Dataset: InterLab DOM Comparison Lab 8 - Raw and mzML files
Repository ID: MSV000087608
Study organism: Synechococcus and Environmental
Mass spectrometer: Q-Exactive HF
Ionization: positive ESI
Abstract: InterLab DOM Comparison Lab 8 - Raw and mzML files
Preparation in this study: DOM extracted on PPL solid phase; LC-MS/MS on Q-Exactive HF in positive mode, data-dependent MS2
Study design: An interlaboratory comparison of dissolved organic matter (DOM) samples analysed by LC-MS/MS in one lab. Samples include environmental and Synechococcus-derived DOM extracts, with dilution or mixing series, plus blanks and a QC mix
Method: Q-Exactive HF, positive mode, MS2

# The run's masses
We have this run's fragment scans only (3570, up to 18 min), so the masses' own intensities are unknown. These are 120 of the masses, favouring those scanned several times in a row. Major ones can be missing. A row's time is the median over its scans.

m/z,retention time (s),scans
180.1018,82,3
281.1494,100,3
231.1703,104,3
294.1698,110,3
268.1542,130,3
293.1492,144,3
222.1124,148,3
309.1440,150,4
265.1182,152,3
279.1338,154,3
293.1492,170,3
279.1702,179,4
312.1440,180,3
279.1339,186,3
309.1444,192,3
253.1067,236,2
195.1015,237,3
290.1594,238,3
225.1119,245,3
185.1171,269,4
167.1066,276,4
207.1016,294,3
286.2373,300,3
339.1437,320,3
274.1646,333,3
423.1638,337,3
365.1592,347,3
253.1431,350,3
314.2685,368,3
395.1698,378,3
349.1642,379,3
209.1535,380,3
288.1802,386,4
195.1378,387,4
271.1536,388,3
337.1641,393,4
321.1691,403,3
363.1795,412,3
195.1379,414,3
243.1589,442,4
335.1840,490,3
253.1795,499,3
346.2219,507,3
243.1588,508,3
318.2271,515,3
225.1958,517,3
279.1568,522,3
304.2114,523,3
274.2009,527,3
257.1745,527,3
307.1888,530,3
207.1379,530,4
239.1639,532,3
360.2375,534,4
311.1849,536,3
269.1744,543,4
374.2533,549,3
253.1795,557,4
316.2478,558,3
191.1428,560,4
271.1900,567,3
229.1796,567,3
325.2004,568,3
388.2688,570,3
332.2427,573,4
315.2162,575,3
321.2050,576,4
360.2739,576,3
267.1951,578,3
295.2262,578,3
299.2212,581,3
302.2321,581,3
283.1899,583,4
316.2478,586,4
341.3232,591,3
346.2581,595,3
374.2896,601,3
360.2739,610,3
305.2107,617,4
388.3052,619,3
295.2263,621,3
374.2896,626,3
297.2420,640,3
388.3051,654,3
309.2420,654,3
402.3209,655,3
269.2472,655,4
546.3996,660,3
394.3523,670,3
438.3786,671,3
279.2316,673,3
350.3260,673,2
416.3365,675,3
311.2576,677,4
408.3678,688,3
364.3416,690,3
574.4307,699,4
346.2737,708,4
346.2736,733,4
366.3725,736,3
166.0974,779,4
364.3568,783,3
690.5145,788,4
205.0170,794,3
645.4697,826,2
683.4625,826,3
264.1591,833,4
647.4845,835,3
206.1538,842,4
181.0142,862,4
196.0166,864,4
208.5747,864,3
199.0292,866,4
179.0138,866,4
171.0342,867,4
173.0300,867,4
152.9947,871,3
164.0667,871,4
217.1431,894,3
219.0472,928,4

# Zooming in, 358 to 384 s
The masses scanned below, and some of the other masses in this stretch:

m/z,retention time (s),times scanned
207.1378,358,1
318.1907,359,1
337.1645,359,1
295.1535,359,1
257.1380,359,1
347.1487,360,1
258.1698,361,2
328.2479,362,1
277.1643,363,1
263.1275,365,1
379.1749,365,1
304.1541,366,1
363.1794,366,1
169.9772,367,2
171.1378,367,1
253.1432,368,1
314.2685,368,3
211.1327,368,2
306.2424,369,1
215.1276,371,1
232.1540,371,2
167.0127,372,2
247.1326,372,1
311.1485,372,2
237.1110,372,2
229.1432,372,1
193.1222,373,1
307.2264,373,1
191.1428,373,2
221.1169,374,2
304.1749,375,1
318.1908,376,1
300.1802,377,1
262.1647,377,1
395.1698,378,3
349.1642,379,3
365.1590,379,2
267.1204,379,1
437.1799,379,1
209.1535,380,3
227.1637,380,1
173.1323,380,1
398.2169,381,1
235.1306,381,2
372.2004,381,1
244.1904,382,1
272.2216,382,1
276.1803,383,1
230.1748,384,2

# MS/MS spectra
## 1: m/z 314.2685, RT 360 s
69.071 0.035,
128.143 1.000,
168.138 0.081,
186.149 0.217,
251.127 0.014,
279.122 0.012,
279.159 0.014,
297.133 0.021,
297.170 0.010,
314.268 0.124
Composition C18H36NO3+; not identified further.
Peak assignments: 128.143 = C8H18N+ (C10H18O3 lost); 168.138 = C10H18NO+ (C8H18O2 lost); 186.149 = C10H20NO2+ (C8H16O lost); 314.268 = C18H36NO3+ precursor

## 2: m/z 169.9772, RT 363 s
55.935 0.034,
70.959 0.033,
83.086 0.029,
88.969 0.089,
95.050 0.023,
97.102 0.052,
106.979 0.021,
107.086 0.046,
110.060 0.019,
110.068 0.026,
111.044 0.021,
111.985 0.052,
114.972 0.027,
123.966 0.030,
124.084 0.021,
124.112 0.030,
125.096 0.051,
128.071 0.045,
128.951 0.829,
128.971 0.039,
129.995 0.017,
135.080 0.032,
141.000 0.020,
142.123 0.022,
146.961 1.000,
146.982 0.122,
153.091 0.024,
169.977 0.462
Likely inorganic or metal-containing ion.

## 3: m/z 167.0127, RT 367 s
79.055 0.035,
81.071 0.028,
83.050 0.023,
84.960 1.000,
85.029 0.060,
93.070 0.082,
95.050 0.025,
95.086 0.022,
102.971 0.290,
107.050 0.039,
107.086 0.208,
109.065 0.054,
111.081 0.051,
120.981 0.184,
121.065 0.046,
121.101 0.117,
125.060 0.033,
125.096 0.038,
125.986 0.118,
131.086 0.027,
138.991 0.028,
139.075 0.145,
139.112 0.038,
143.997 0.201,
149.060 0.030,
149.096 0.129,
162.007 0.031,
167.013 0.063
Probably not a sample metabolite as such: calcium adduct ion, CaC5H7N2O2+.

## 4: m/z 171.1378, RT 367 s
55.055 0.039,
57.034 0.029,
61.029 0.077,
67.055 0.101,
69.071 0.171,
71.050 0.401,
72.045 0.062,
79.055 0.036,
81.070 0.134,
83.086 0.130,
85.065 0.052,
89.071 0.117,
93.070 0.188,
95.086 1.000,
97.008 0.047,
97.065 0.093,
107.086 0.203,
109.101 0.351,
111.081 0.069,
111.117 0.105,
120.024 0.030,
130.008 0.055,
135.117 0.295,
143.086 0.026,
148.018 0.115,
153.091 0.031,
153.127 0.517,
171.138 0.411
Ion C10H19O2+, likely [M+H]+ of C10H18O2; structure open.
Peak assignments: 61.029 = C2H5O2+ (C8H14 lost); 67.055 = C5H7+ (C5H12O2 lost); 69.071 = C5H9+ (C5H10O2 lost); 71.050 = C4H7O+ (C6H12O lost); 81.070 = C6H9+ (C4H10O2 lost); 83.086 = C6H11+ (C4H8O2 lost); 85.065 = C5H9O+ (C5H10O lost); 93.070 = C7H9+; 95.086 = C7H11+ (C3H8O2 lost); 97.065 = C6H9O+ (C4H10O lost); 107.086 = C8H11+; 109.101 = C8H13+ (C2H6O2 lost); 111.081 = C7H11O+ (C3H8O lost); 111.117 = C8H15+ (C2H4O2 lost); 135.117 = C10H15+ (2 H2O lost); 153.127 = C10H17O+ (H2O lost); 171.138 = C10H19O2+ precursor

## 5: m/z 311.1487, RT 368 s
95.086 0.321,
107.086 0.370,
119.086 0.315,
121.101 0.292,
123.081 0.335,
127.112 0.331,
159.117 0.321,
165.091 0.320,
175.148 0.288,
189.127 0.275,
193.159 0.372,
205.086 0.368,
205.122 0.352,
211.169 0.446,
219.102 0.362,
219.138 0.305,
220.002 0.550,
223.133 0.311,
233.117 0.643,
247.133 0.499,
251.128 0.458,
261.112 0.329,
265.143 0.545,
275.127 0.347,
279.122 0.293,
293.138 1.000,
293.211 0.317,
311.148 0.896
Ion C16H23O6+, likely [M+H]+ of C16H22O6; structure open.
Peak assignments: 95.086 = C7H11+; 107.086 = C8H11+; 119.086 = C9H11+ (C7H12O6 lost); 121.101 = C9H13+ (C7H10O6 lost); 123.081 = C8H11O+ (C8H12O5 lost); 127.112 = C8H15O+ (C8H8O5 lost); 159.117 = C12H15+ (C4H8O6 lost); 165.091 = C10H13O2+ (C6H10O4 lost); 175.148 = C13H19+ (C3H4O6 lost); 189.127 = C13H17O+ (C3H6O5 lost); 193.159 = C13H21O+ (C3H2O5 lost); 205.086 = C12H13O3+ (C4H10O3 lost); 205.122 = C13H17O2+ (C3H6O4 lost); 211.169 = C13H23O2+ (C3O4 lost); 219.102 = C13H15O3+ (C3H8O3 lost); 219.138 = C14H19O2+ (C2H4O4 lost); 223.133 = C13H19O3+ (C3H4O3 lost); 233.117 = C14H17O3+ (C2H6O3 lost); 247.133 = C15H19O3+ (CH2O2 + H2O lost); 251.128 = C14H19O4+ (C2H4O2 lost); 261.112 = C15H17O4+; 265.143 = C15H21O4+ (CH2O2 lost); 275.127 = C16H19O4+ (2 H2O lost); 311.148 = C16H23O6+ precursor

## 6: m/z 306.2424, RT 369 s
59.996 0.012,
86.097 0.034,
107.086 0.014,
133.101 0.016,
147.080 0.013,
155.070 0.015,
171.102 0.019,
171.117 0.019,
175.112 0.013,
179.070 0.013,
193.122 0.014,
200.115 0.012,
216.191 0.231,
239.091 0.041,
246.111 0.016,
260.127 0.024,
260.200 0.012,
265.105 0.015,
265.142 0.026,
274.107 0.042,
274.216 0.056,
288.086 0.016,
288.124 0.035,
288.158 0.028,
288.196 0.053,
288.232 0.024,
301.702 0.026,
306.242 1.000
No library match. No confident formula. Mass differences fit H2O to 288.232, CH4O to 274.216. Fragments with one fitting formula: 133.101 C10H13+, 107.086 C8H11+, 86.097 C5H12N+.

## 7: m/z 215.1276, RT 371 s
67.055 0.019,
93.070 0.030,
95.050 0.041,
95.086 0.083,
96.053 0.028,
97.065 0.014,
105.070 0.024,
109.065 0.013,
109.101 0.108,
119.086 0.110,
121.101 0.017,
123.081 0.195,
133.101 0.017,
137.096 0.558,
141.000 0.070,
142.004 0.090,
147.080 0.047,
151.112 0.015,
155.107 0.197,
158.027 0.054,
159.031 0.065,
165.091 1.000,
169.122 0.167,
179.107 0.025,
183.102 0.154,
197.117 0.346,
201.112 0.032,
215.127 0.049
Composition C11H19O4+; not identified further.
Peak assignments: 95.050 = C6H7O+ (C5H12O3 lost); 95.086 = C7H11+ (C4H8O4 lost); 109.101 = C8H13+ (C3H6O4 lost); 119.086 = C9H11+; 123.081 = C8H11O+ (C3H8O3 lost); 137.096 = C9H13O+ (C2H6O3 lost); 147.080 = C10H11O+; 155.107 = C9H15O2+ (C2H4O2 lost); 165.091 = C10H13O2+; 169.122 = C10H17O2+ (CH2O2 lost); 183.102 = C10H15O3+ (CH4O lost); 197.117 = C11H17O3+ (H2O lost); 215.127 = C11H19O4+ precursor

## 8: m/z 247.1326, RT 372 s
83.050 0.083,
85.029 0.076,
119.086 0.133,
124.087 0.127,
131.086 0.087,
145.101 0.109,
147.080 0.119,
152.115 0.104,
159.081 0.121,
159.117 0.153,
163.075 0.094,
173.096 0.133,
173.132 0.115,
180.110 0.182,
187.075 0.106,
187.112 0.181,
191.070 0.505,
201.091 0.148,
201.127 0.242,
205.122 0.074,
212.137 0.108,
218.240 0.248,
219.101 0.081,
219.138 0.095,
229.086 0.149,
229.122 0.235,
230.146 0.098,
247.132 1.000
Composition C15H19O3+; not identified further.
Peak assignments: 83.050 = C5H7O+ (C10H12O2 lost); 85.029 = C4H5O2+ (C11H14O lost); 119.086 = C9H11+ (C6H8O3 lost); 131.086 = C10H11+ (C5H8O3 lost); 145.101 = C11H13+ (C4H6O3 lost); 147.080 = C10H11O+ (C5H8O2 lost); 159.081 = C11H11O+ (C4H8O2 lost); 159.117 = C12H15+ (C3H4O3 lost); 163.075 = C10H11O2+ (C5H8O lost); 173.096 = C12H13O+ (C3H6O2 lost); 173.132 = C13H17+ (C2H2O3 lost); 187.075 = C12H11O2+ (C3H8O lost); 187.112 = C13H15O+ (C2H4O2 lost); 191.070 = C11H11O3+ (C4H8 lost); 201.091 = C13H13O2+ (C2H6O lost); 201.127 = C14H17O+ (CH2O2 lost); 205.122 = C13H17O2+ (C2H2O lost); 219.101 = C13H15O3+ (C2H4 lost); 219.138 = C14H19O2+ (CO lost); 229.122 = C15H17O2+ (H2O lost); 247.132 = C15H19O3+ precursor

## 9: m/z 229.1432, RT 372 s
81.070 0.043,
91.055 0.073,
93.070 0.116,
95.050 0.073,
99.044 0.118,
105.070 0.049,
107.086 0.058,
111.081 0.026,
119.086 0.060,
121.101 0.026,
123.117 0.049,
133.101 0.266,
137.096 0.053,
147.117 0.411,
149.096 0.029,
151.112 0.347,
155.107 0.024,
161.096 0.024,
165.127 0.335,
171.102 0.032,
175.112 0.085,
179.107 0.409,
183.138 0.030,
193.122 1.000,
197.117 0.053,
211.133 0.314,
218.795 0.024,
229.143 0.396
Composition C12H21O4+; not identified further.
Peak assignments: 81.070 = C6H9+ (C6H12O4 lost); 91.055 = C7H7+; 93.070 = C7H9+ (C5H12O4 lost); 95.050 = C6H7O+ (C6H14O3 lost); 99.044 = C5H7O2+ (C7H14O2 lost); 105.070 = C8H9+; 107.086 = C8H11+ (C4H10O4 lost); 119.086 = C9H11+; 123.117 = C9H15+ (C3H6O4 lost); 133.101 = C10H13+; 137.096 = C9H13O+ (C3H8O3 lost); 147.117 = C11H15+; 151.112 = C10H15O+ (C2H6O3 lost); 165.127 = C11H17O+ (CH2O2 + H2O lost); 175.112 = C12H15O+ (3 H2O lost); 179.107 = C11H15O2+; 193.122 = C12H17O2+ (2 H2O lost); 197.117 = C11H17O3+ (CH4O lost); 211.133 = C12H19O3+ (H2O lost); 229.143 = C12H21O4+ precursor

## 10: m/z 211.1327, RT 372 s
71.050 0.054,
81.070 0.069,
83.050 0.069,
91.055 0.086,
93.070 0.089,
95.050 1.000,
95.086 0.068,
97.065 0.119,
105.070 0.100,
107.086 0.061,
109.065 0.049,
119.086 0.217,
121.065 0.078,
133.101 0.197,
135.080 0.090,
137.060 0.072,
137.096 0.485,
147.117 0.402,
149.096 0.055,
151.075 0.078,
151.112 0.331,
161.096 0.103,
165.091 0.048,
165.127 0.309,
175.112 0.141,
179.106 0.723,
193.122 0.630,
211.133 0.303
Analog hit: Methyl jasmonate | CCC=CCC1C(=O)CCC1CC(=O)OC | [M+H]+ | delta -14.0157 | -CH2. Ion C12H19O3+, neutral C12H18O3. Suggests one CH2 fewer (demethylated form or lower homolog). The formula is firmer than the structure.
Peak assignments: 71.050 = C4H7O+ (C8H12O2 lost); 81.070 = C6H9+ (C6H10O3 lost); 83.050 = C5H7O+ (C7H12O2 lost); 91.055 = C7H7+ (C5H12O3 lost); 93.070 = C7H9+ (C5H10O3 lost); 95.050 = C6H7O+ (C6H12O2 lost); 95.086 = C7H11+ (C5H8O3 lost); 97.065 = C6H9O+ (C6H10O2 lost); 105.070 = C8H9+ (C4H10O3 lost); 107.086 = C8H11+ (C4H8O3 lost); 109.065 = C7H9O+ (C5H10O2 lost); 119.086 = C9H11+ (C3H8O3 lost); 133.101 = C10H13+ (C2H6O3 lost); 135.080 = C9H11O+ (C3H8O2 lost); 137.060 = C8H9O2+ (C4H10O lost); 137.096 = C9H13O+ (C3H6O2 lost); 147.117 = C11H15+ (CH2O2 + H2O lost); 149.096 = C10H13O+ (C2H6O2 lost); 151.075 = C9H11O2+ (C3H8O lost); 151.112 = C10H15O+ (C2H4O2 lost); 161.096 = C11H13O+; 165.091 = C10H13O2+ (C2H6O lost); 165.127 = C11H17O+ (CH2O2 lost); 175.112 = C12H15O+ (2 H2O lost); 179.106 = C11H15O2+ (CH4O lost); 193.122 = C12H17O2+ (H2O lost); 211.133 = C12H19O3+ precursor

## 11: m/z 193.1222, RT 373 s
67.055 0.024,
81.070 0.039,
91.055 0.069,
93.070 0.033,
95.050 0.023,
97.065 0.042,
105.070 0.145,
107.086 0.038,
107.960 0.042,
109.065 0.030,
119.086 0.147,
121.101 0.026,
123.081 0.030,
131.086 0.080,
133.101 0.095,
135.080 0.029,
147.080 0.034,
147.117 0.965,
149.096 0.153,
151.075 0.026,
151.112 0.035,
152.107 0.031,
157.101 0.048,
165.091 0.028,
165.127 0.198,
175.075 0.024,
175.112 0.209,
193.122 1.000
Composition C12H17O2+; not identified further.
Peak assignments: 81.070 = C6H9+ (C6H8O2 lost); 91.055 = C7H7+ (C5H10O2 lost); 97.065 = C6H9O+ (C6H8O lost); 105.070 = C8H9+ (C4H8O2 lost); 119.086 = C9H11+ (C3H6O2 lost); 131.086 = C10H11+ (C2H6O2 lost); 133.101 = C10H13+ (C2H4O2 lost); 147.117 = C11H15+ (CH2O2 lost); 149.096 = C10H13O+ (C2H4O lost); 157.101 = C12H13+ (2 H2O lost); 165.127 = C11H17O+ (CO lost); 175.112 = C12H15O+ (H2O lost); 193.122 = C12H17O2+ precursor

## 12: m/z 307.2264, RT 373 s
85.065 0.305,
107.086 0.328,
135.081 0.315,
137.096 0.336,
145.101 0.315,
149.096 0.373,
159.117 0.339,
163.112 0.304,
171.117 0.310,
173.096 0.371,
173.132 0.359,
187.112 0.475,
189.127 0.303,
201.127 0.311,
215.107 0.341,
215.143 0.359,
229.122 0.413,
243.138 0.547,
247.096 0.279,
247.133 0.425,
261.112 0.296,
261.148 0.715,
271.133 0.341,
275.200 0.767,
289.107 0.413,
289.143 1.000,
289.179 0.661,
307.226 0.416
Tentative composition C19H31O3+.

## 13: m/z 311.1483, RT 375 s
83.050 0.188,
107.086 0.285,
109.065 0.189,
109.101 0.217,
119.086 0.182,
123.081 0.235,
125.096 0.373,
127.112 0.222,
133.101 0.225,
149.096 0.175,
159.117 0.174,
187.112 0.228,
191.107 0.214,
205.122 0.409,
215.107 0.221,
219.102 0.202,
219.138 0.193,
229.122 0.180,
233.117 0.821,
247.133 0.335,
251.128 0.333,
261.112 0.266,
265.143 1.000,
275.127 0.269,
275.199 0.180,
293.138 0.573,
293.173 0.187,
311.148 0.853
Ion C16H23O6+, likely [M+H]+ of C16H22O6; structure open.
Peak assignments: 83.050 = C5H7O+; 107.086 = C8H11+; 109.065 = C7H9O+; 109.101 = C8H13+; 119.086 = C9H11+ (C7H12O6 lost); 123.081 = C8H11O+ (C8H12O5 lost); 125.096 = C8H13O+ (C8H10O5 lost); 127.112 = C8H15O+ (C8H8O5 lost); 133.101 = C10H13+ (C6H10O6 lost); 149.096 = C10H13O+ (C6H10O5 lost); 159.117 = C12H15+ (C4H8O6 lost); 187.112 = C13H15O+ (C3H8O5 lost); 191.107 = C12H15O2+ (C4H8O4 lost); 205.122 = C13H17O2+ (C3H6O4 lost); 215.107 = C14H15O2+; 219.102 = C13H15O3+ (C3H8O3 lost); 219.138 = C14H19O2+ (C2H4O4 lost); 229.122 = C15H17O2+; 233.117 = C14H17O3+ (C2H6O3 lost); 247.133 = C15H19O3+ (CH2O2 + H2O lost); 251.128 = C14H19O4+ (C2H4O2 lost); 261.112 = C15H17O4+; 265.143 = C15H21O4+ (CH2O2 lost); 275.127 = C16H19O4+ (2 H2O lost); 293.138 = C16H21O5+ (H2O lost); 311.148 = C16H23O6+ precursor

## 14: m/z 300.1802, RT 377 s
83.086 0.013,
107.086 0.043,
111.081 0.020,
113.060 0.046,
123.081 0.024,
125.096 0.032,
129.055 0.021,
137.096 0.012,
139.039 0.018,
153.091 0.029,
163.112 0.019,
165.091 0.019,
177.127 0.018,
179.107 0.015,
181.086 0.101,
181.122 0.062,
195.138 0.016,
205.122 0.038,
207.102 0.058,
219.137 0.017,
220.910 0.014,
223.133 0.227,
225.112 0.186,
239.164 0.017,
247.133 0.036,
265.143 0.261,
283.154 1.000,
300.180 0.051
Ion C15H26NO5+, likely [M+NH4]+ of C15H22O5; structure open.
Peak assignments: 107.086 = C8H11+ (C7H15NO5 lost); 113.060 = C6H9O2+ (C9H17NO3 lost); 181.086 = C10H13O3+ (C5H13NO2 lost); 181.122 = C11H17O2+ (C4H9NO3 lost); 207.102 = C12H15O3+; 223.133 = C13H19O3+ (C2H7NO2 lost); 225.112 = C12H17O4+ (C3H9NO lost); 265.143 = C15H21O4+ (H2O + NH3 lost); 283.154 = C15H23O5+ (NH3 lost); 300.180 = C15H26NO5+ precursor

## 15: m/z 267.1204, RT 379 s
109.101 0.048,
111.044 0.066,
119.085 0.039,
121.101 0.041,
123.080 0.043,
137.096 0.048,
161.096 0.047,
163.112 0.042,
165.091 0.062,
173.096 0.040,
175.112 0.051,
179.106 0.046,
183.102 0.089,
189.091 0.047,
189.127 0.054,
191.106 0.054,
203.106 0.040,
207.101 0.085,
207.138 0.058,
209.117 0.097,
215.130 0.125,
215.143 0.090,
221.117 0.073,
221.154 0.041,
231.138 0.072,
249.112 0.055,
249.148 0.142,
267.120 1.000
Ion C12H20NaO5+, likely [M+Na]+ of C12H20O5; structure open. Another ion of the same compound would help confirm this.
Peak assignments: 109.101 = C8H13+ (C4H7NaO5 lost); 111.044 = C6H7O2+ (C6H13NaO3 lost); 119.085 = C9H11+; 121.101 = C9H13+ (C3H7NaO5 lost); 123.080 = C8H11O+ (C4H9NaO4 lost); 137.096 = C9H13O+ (C3H7NaO4 lost); 161.096 = C11H13O+; 163.112 = C11H15O+; 165.091 = C10H13O2+; 173.096 = C12H13O+; 175.112 = C12H15O+; 179.106 = C11H15O2+; 183.102 = C10H15O3+ (C2H5NaO2 lost); 189.091 = C12H13O2+; 191.106 = C12H15O2+; 207.101 = C12H15O3+; 209.117 = C12H17O3+; 267.120 = C12H20NaO5+ precursor

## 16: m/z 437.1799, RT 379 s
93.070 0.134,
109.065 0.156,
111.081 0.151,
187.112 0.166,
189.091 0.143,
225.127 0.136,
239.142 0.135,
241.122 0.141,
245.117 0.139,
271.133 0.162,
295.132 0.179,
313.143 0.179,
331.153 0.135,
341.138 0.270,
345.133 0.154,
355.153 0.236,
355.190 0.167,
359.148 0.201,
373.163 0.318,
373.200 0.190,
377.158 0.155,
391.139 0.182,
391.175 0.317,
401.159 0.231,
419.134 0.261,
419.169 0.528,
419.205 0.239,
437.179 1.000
Composition C22H29O9+; not identified further.
Peak assignments: 93.070 = C7H9+; 109.065 = C7H9O+; 111.081 = C7H11O+; 187.112 = C13H15O+; 189.091 = C12H13O2+; 225.127 = C16H17O+; 241.122 = C16H17O2+ (C6H12O7 lost); 245.117 = C15H17O3+ (C7H12O6 lost); 271.133 = C17H19O3+ (C5H10O6 lost); 295.132 = C19H19O3+; 341.138 = C20H21O5+; 345.133 = C19H21O6+ (C3H8O3 lost); 391.139 = C20H23O8+ (C2H6O lost); 391.175 = C21H27O7+ (CH2O2 lost); 401.159 = C22H25O7+ (2 H2O lost); 419.169 = C22H27O8+ (H2O lost); 437.179 = C22H29O9+ precursor

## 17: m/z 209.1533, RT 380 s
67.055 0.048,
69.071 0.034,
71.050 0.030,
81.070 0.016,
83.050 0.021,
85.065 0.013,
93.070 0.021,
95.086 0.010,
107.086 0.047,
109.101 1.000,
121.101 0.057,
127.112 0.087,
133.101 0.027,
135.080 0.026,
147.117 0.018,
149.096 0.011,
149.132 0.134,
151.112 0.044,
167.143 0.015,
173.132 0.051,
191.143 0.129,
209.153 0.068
Composition C13H21O2+; not identified further.
Peak assignments: 67.055 = C5H7+ (C8H14O2 lost); 107.086 = C8H11+ (C5H10O2 lost); 109.101 = C8H13+ (C5H8O2 lost); 121.101 = C9H13+ (C4H8O2 lost); 127.112 = C8H15O+ (C5H6O lost); 149.132 = C11H17+ (C2H4O2 lost); 151.112 = C10H15O+ (C3H6O lost); 173.132 = C13H17+ (2 H2O lost); 191.143 = C13H19O+ (H2O lost); 209.153 = C13H21O2+ precursor

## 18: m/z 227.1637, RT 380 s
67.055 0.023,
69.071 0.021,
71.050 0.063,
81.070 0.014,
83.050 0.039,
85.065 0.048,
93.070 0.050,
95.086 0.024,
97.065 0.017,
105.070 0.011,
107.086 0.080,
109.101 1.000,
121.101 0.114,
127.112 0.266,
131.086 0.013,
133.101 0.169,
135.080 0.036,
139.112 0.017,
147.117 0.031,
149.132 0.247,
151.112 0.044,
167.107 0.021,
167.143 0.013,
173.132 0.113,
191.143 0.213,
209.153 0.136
Ion C13H23O3+, likely [M+H]+ of C13H22O3; structure open.
Peak assignments: 71.050 = C4H7O+ (C9H16O2 lost); 85.065 = C5H9O+ (C8H14O2 lost); 93.070 = C7H9+ (C6H14O3 lost); 107.086 = C8H11+ (C5H12O3 lost); 109.101 = C8H13+ (C5H10O3 lost); 121.101 = C9H13+ (C4H10O3 lost); 127.112 = C8H15O+ (C5H8O2 lost); 133.101 = C10H13+; 149.132 = C11H17+ (C2H6O3 lost); 151.112 = C10H15O+ (C3H8O2 lost); 173.132 = C13H17+ (3 H2O lost); 191.143 = C13H19O+ (2 H2O lost); 209.153 = C13H21O2+ (H2O lost)

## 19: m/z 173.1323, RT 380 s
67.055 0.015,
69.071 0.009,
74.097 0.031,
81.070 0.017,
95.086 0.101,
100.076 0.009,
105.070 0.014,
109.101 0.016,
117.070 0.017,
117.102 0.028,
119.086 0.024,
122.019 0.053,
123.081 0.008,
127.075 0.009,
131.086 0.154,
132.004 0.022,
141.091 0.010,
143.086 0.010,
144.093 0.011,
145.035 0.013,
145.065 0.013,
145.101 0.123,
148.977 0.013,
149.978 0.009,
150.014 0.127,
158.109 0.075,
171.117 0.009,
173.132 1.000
Composition C13H17+; not identified further.
Peak assignments: 67.055 = C5H7+ (C8H10 lost); 69.071 = C5H9+ (C8H8 lost); 81.070 = C6H9+ (C7H8 lost); 95.086 = C7H11+ (C6H6 lost); 105.070 = C8H9+ (C5H8 lost); 109.101 = C8H13+ (C5H4 lost); 117.070 = C9H9+ (C4H8 lost); 119.086 = C9H11+ (C4H6 lost); 131.086 = C10H11+ (C3H6 lost); 143.086 = C11H11+ (C2H6 lost); 145.101 = C11H13+ (C2H4 lost); 158.109 = C12H14+•; 173.132 = C13H17+ precursor
Chance of each structure: 5% 4,6,7-trimethyl-1,2,3,4-tetrahydronaphthalen-1-ol, Cc1cc2c(cc1C)C(O)CCC2C as [M+H-H2O]+; 4% 2,2,4,7-tetramethyl-1,3-dihydroinden-1-ol, Cc1ccc(C)c2c1CC(C)(C)C2O as [M+H-H2O]+; 3% 1,1,6-Trimethyl-1,2-dihydronaphthalene, Cc1ccc2c(c1)C=CCC2(C)C as [M+H]+; 88% not listed

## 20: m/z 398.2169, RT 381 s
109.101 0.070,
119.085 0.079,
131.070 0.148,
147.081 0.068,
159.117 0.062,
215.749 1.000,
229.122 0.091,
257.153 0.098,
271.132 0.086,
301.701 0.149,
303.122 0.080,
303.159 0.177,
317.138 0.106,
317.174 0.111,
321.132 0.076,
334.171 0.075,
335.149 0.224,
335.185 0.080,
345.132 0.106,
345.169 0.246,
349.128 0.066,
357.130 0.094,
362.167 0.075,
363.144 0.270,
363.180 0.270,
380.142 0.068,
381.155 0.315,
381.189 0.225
Ion C20H32NO7+, likely [M+NH4]+ of C20H28O7; structure open. Some main peaks are unassigned, so the spectrum may be mixed.

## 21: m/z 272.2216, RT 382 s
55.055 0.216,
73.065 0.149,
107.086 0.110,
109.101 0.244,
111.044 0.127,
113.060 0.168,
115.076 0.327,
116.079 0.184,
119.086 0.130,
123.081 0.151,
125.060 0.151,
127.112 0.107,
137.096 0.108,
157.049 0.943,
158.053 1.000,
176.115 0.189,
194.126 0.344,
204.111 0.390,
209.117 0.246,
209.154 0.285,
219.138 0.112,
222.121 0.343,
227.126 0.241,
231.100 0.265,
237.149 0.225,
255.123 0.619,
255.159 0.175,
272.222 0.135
Tentative composition C15H30NO3+. This spectrum alone may not be enough to confirm it. Some main peaks are unassigned, so the spectrum may be mixed.

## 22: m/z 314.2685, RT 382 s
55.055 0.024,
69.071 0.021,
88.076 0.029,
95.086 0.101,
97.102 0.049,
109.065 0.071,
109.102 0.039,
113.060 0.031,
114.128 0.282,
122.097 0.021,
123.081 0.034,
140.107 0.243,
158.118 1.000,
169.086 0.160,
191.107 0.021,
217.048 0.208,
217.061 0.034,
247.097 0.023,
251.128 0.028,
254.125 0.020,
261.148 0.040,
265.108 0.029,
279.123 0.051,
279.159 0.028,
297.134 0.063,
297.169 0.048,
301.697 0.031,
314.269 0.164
Composition C18H36NO3+; not identified further.
Peak assignments: 95.086 = C7H11+; 97.102 = C7H13+; 109.065 = C7H9O+; 114.128 = C7H16N+; 140.107 = C8H14NO+ (C10H22O2 lost); 158.118 = C8H16NO2+ (C10H20O lost); 169.086 = C9H13O3+; 314.269 = C18H36NO3+ precursor

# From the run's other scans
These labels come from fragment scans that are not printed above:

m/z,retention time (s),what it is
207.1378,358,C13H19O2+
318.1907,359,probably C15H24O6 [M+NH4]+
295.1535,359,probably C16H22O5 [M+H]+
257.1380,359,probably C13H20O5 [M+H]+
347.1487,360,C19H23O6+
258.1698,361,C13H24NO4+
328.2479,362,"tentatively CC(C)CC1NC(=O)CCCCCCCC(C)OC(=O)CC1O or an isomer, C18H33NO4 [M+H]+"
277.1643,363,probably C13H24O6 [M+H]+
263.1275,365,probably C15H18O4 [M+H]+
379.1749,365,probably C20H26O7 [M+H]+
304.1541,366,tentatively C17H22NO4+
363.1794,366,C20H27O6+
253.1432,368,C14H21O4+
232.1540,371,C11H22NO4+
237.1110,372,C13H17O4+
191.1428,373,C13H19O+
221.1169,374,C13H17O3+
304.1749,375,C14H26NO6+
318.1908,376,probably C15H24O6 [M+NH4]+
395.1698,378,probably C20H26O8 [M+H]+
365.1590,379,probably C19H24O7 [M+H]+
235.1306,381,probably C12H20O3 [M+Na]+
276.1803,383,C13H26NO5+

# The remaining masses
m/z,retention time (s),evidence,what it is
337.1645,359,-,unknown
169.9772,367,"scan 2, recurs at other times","probably an inorganic or metal-containing ion (perhaps background, or a peak's tail)"
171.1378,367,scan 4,probably C10H18O2 [M+H]+
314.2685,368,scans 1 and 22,C18H36NO3+
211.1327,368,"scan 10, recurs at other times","probably C12H18O3 [M+H]+ (perhaps background, or a peak's tail)"
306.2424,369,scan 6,unknown
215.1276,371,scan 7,C11H19O4+
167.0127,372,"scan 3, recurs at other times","probably a calcium adduct ion (perhaps background, or a peak's tail)"
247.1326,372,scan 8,C15H19O3+
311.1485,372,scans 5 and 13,probably C16H22O6 [M+H]+
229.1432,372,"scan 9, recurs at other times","C12H21O4+ (perhaps background, or a peak's tail)"
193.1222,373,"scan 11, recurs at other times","C12H17O2+ (perhaps background, or a peak's tail)"
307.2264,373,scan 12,tentatively C19H31O3+
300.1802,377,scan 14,probably C15H22O5 [M+NH4]+
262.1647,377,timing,probably [M+NH4]+ of the molecule that gives 267.1204 (C12H20O5)
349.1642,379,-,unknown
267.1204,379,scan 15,probably C12H20O5 [M+Na]+
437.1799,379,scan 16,C22H29O9+
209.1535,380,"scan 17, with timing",probably [M+H-H2O]+ of the molecule that gives 227.1637 (C13H22O3)
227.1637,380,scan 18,probably C13H22O3 [M+H]+
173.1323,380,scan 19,C13H17+
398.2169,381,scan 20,probably C20H28O7 [M+NH4]+ (the spectrum may be mixed)
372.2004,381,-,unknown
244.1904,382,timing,probably [M+NH4]+ of the molecule that gives 227.1637 (C13H22O3)
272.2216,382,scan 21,tentatively C15H30NO3+ (the spectrum may be mixed)
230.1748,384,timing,probably [M+NH4]+ of the molecule that gives 235.1306 (C12H20O3)

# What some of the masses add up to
- At 379 s, 2 masses probably come from one molecule, C12H20O5: 267.1204 [M+Na]+ and 262.1647 [M+NH4]+.
- At 380 s, 3 masses probably come from one molecule, C13H22O3: 227.1637 [M+H]+, 244.1904 [M+NH4]+ and 209.1535 [M+H-H2O]+.
- At 381 s, 2 masses probably come from one molecule, C12H20O3: 235.1306 [M+Na]+ and 230.1748 [M+NH4]+.